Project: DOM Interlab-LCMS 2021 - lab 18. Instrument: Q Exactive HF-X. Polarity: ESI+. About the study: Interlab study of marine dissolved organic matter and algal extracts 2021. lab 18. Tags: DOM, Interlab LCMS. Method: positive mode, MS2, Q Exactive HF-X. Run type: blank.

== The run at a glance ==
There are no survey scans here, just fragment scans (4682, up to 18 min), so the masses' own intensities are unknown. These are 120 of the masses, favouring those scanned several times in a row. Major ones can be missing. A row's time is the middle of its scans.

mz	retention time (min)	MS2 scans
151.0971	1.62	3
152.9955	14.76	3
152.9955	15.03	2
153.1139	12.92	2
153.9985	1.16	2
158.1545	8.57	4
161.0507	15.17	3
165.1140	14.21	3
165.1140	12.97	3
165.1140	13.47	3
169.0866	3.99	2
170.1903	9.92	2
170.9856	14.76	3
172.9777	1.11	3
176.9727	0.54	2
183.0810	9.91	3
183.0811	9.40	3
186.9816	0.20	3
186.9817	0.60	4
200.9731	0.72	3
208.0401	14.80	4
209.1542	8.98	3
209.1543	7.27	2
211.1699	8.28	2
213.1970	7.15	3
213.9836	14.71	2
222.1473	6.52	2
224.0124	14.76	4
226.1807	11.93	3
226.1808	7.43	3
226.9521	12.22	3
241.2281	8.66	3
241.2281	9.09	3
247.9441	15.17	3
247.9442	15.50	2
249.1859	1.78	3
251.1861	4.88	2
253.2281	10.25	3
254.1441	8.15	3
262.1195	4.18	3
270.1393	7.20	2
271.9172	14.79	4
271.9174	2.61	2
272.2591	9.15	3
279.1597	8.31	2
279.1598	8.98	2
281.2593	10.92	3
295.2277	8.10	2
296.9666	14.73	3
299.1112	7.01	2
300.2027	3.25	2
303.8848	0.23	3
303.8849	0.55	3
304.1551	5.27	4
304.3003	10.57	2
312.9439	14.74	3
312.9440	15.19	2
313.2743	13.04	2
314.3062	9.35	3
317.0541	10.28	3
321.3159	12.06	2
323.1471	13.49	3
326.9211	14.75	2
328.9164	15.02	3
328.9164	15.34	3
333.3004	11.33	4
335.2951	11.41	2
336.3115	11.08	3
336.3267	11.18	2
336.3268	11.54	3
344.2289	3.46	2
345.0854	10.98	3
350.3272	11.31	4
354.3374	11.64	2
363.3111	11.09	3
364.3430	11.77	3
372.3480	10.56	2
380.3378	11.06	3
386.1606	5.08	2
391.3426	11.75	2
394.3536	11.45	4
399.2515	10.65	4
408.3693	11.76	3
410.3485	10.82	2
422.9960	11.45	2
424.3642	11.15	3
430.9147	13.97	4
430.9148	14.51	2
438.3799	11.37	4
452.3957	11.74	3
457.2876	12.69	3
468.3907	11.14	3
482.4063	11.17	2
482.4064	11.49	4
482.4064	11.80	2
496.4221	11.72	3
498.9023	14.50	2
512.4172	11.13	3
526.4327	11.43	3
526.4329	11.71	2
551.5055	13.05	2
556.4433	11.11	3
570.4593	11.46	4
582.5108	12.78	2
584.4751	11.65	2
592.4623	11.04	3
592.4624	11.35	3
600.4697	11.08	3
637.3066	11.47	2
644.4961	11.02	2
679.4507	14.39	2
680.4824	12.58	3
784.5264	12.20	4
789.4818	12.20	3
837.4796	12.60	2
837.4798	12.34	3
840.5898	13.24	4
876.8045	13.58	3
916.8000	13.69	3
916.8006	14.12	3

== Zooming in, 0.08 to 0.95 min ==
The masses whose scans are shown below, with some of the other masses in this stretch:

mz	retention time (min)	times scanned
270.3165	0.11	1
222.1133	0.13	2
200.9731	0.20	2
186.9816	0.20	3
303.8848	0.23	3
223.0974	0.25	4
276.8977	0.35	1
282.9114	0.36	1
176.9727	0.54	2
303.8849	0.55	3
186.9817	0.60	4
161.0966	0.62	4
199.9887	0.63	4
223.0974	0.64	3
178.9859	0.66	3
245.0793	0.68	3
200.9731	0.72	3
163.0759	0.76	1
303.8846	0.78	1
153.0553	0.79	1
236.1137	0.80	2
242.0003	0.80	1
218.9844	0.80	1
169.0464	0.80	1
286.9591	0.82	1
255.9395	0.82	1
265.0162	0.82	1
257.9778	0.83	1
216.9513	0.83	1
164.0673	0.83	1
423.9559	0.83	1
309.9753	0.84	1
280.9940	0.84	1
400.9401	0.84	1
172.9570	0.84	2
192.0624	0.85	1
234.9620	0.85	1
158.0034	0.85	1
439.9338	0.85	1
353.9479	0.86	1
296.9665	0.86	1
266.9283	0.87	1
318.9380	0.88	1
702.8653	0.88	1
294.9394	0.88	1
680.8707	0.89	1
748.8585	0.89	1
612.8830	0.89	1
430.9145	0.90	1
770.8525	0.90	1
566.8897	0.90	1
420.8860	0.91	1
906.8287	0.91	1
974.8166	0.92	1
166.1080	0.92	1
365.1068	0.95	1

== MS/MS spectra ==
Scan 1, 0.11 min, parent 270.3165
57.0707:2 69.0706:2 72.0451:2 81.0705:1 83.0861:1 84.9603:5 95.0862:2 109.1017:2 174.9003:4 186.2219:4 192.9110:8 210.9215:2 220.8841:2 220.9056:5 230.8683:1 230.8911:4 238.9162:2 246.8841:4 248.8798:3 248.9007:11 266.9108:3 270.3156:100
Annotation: Ion formula probably C18H40N+.

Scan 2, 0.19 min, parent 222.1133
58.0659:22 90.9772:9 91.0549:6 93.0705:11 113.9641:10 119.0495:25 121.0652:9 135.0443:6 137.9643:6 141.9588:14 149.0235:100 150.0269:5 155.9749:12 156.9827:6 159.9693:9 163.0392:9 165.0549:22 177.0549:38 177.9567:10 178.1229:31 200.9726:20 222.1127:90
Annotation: Composition C12H16NO3+; not identified further. (p = 1.00).
Possible structures for C12H16NO3 [M]+ (probability):
10% C[N+](C)(C)CC(=O)c1ccc(C(=O)O)cc1 (in silico)
3% [2-(1,3-benzodioxol-5-yl)-2-oxoethyl]-trimethylazanium, C[N+](C)(C)CC(=O)c1ccc2c(c1)OCO2
87% not listed

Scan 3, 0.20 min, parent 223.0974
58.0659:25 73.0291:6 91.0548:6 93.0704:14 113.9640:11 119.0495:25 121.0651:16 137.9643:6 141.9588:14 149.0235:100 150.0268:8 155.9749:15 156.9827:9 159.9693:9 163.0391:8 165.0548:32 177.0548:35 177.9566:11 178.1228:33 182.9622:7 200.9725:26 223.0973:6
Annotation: Likely formula C12H14O4 ([M+H]+, ion C12H15O4+). (p = 0.96)

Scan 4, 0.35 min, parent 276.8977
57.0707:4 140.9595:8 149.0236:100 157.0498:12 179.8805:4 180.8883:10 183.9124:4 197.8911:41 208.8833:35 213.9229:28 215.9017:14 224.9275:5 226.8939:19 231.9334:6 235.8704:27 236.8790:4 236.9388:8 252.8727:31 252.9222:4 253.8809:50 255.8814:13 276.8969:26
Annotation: Reads as inorganic or metal-containing ion. (p = 0.65)

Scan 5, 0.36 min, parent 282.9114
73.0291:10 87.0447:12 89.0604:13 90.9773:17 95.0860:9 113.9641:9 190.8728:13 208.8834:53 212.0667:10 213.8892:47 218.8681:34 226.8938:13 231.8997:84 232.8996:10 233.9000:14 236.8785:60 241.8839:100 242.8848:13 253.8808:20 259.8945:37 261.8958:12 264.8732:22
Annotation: Reads as inorganic or metal-containing ion. (p = 0.80)

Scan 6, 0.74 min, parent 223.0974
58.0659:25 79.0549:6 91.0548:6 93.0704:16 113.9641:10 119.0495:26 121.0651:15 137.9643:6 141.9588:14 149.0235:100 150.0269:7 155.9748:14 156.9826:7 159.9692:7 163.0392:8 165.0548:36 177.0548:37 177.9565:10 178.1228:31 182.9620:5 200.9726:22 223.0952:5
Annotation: Assigned ions: 177.0548 C10H9O3+, 165.0548 C9H9O3+, 149.0235 C8H5O3+. Likely formula C12H14O4 ([M+H]+, ion C12H15O4+). (p = 0.96)

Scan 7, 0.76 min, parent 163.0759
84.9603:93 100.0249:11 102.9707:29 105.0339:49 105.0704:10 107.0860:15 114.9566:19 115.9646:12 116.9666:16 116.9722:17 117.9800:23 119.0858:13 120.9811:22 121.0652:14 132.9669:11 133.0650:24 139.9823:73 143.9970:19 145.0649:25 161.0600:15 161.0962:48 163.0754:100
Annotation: Likely formula C10H10O2 ([M+H]+, ion C10H11O2+).

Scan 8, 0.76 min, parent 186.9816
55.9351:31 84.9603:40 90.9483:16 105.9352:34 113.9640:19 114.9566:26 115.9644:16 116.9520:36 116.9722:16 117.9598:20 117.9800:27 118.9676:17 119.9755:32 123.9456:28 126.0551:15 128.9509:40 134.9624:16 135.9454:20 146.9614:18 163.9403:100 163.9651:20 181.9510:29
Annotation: Reads as inorganic or metal-containing ion. (p = 0.80)

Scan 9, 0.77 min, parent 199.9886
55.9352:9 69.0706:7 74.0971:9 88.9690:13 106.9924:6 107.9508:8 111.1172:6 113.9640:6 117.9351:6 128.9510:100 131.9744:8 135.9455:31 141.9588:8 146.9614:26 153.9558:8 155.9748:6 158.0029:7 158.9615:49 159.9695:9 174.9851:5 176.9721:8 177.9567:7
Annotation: Reads as inorganic or metal-containing ion. (p = 0.80)

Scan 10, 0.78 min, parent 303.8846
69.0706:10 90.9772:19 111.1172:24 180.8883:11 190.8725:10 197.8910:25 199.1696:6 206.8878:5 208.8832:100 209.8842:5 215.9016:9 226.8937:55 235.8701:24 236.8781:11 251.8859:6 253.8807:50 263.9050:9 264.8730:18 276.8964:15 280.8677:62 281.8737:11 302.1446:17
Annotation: Reads as inorganic or metal-containing ion. (p = 0.80)

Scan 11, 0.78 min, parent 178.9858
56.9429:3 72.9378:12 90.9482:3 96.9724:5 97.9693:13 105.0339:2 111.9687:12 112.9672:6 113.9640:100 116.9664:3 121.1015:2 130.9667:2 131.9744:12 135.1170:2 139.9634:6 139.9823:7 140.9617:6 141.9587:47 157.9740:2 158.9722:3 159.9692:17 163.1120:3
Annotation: Reads as inorganic or metal-containing ion. (p = 0.80)

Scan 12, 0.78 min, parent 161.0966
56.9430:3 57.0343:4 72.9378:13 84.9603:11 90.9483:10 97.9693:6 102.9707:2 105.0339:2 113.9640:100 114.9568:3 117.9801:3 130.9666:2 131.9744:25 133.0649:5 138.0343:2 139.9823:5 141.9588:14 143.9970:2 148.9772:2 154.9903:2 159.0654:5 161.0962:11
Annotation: Ion formula probably C11H13O+. This spectrum alone may not be enough to confirm it. Some main peaks are unassigned, so the spectrum may be mixed.

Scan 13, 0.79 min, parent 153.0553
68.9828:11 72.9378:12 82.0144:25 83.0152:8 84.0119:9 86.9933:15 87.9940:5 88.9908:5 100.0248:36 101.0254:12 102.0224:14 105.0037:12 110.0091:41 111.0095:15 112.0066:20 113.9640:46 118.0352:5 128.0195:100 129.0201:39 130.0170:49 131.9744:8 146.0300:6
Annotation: Ion formula probably C8H9O3+. This spectrum alone may not be enough to confirm it. Some main peaks are unassigned, so the spectrum may be mixed.

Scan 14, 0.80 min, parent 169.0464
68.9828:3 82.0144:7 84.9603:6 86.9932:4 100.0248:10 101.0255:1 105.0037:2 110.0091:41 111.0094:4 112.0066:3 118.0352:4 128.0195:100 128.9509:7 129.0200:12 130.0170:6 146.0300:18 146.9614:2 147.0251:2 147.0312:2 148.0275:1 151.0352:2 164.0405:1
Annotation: Probably not a sample metabolite as such: magnesium adduct ion, MgC5H9N2O3+. (p = 0.93)

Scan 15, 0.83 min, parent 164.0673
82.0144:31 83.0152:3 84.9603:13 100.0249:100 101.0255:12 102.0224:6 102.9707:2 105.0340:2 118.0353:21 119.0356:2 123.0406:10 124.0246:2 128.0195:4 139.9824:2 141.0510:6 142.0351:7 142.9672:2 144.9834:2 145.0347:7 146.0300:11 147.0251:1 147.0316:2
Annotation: Probably not a sample metabolite as such: magnesium adduct ion, MgC6H10N3O+. (p = 0.87)

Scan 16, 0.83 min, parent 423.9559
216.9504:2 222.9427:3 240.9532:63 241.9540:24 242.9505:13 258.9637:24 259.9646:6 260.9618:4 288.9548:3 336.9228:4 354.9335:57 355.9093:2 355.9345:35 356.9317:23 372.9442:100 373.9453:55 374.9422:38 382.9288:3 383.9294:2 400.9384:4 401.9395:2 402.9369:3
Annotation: Reads as inorganic or metal-containing ion. (p = 0.80)

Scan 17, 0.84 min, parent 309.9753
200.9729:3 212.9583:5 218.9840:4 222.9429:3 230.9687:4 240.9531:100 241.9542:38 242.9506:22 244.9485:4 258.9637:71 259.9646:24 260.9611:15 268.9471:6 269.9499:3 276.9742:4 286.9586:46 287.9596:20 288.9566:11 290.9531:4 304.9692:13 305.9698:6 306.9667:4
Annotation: Reads as inorganic or metal-containing ion. (p = 0.80)

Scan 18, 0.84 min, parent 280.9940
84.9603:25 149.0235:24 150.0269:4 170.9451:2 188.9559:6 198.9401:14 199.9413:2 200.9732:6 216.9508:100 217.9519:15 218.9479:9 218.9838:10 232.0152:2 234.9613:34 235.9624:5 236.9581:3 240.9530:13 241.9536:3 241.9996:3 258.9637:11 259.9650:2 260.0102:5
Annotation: Reads as inorganic or metal-containing ion. (p = 0.80)

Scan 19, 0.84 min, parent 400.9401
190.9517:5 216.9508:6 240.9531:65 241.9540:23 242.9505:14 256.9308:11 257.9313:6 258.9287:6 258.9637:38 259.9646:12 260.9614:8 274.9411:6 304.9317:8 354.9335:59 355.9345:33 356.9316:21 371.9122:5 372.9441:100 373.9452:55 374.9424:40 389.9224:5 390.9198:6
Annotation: Reads as inorganic or metal-containing ion. (p = 0.80)

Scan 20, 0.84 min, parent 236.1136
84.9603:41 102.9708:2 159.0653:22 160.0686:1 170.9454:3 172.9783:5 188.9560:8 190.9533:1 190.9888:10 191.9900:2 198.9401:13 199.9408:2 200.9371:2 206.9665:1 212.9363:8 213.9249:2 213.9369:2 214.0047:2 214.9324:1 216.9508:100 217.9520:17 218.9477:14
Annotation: Composition C9H18NO6+; not identified further. A better scan would help confirm this. Some main peaks are unassigned, so the spectrum may be mixed.

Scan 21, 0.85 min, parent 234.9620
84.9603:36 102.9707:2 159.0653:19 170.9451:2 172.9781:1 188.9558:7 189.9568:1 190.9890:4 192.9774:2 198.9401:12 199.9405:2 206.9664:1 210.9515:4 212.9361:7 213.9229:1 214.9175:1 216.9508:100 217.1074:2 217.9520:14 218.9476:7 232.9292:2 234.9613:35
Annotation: Reads as inorganic or metal-containing ion. (p = 0.80)

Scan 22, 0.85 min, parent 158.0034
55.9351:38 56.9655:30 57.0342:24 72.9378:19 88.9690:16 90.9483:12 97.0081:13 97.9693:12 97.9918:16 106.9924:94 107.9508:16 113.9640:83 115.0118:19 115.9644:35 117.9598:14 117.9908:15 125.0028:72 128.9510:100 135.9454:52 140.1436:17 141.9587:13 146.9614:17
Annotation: Reads as inorganic or metal-containing ion. (p = 0.80)

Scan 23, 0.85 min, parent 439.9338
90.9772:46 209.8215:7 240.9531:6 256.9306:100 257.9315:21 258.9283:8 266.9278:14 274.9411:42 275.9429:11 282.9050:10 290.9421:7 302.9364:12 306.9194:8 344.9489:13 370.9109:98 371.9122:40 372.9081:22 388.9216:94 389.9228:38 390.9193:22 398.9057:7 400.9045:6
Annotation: Reads as inorganic or metal-containing ion. (p = 0.80)

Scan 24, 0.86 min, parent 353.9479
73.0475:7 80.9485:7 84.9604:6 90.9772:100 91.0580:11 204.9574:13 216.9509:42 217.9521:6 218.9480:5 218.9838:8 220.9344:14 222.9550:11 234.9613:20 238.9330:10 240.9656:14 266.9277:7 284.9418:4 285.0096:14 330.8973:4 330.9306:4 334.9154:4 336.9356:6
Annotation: Reads as inorganic or metal-containing ion. (p = 0.65)

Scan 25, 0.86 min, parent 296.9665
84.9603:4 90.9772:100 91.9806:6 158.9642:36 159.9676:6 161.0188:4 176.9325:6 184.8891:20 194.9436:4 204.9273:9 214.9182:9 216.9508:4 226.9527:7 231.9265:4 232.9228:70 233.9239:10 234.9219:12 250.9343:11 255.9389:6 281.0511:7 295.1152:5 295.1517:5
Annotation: Reads as inorganic or metal-containing ion. (p = 0.80)

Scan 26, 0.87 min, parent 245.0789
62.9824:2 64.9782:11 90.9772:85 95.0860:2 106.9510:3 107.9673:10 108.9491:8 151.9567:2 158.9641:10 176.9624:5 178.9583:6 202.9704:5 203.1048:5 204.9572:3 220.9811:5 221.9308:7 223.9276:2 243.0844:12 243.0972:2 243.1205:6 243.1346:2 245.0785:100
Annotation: Ion formula probably C12H14NaO4+. This ion alone may not settle the call.

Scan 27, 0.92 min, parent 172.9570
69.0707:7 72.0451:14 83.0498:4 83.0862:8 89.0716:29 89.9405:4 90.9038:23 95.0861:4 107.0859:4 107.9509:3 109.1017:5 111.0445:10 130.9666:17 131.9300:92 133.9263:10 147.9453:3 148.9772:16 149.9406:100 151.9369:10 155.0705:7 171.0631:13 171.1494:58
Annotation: Reads as inorganic or metal-containing ion. (p = 0.80)

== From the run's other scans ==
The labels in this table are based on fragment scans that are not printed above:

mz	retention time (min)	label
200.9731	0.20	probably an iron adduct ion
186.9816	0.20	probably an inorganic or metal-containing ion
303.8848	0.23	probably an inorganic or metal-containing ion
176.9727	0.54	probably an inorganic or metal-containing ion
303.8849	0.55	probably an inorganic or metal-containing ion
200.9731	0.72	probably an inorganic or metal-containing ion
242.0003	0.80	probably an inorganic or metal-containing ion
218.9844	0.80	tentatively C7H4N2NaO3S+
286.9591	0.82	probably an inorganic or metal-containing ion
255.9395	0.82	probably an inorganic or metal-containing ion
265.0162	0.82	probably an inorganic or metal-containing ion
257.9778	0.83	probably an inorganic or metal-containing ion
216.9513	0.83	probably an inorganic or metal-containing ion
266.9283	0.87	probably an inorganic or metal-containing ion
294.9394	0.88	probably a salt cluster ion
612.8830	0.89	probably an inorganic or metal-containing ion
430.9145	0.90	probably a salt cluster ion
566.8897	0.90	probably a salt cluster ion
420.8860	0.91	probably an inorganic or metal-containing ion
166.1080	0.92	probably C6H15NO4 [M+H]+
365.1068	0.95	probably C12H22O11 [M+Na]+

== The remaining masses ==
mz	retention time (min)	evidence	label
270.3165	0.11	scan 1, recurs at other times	tentatively C18H40N+ (perhaps background, or a peak's tail)
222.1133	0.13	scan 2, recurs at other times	C12H16NO3+ (perhaps background, or a peak's tail)
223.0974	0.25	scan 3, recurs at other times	probably C12H14O4 [M+H]+ (perhaps background, or a peak's tail)
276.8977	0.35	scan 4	probably an inorganic or metal-containing ion
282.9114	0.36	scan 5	probably an inorganic or metal-containing ion
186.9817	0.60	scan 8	probably an inorganic or metal-containing ion
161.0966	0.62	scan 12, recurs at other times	tentatively C11H13O+ (the spectrum may be mixed) (perhaps background, or a peak's tail)
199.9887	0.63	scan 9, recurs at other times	probably an inorganic or metal-containing ion (perhaps background, or a peak's tail)
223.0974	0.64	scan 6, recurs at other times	probably C12H14O4 [M+H]+ (perhaps background, or a peak's tail)
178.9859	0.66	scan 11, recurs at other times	probably an inorganic or metal-containing ion (perhaps background, or a peak's tail)
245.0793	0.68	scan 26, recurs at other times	tentatively C12H14NaO4+ (perhaps background, or a peak's tail)
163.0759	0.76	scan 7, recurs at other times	probably C10H10O2 [M+H]+ (perhaps background, or a peak's tail)
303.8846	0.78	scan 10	probably an inorganic or metal-containing ion
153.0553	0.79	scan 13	tentatively C8H9O3+ (the spectrum may be mixed)
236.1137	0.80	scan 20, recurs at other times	probably C9H18NO6+ (the spectrum may be mixed) (perhaps background, or a peak's tail)
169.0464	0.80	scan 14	probably a magnesium adduct ion
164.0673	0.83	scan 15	probably a magnesium adduct ion
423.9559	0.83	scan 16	probably an inorganic or metal-containing ion
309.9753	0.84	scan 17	probably an inorganic or metal-containing ion
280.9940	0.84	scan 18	probably an inorganic or metal-containing ion
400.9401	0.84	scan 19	probably an inorganic or metal-containing ion
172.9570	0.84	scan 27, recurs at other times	probably an inorganic or metal-containing ion (perhaps background, or a peak's tail)
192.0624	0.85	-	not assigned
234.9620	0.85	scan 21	probably an inorganic or metal-containing ion
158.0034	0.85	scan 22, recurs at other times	probably an inorganic or metal-containing ion (perhaps background, or a peak's tail)
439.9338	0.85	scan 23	probably an inorganic or metal-containing ion
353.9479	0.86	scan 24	probably an inorganic or metal-containing ion
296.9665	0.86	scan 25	probably an inorganic or metal-containing ion
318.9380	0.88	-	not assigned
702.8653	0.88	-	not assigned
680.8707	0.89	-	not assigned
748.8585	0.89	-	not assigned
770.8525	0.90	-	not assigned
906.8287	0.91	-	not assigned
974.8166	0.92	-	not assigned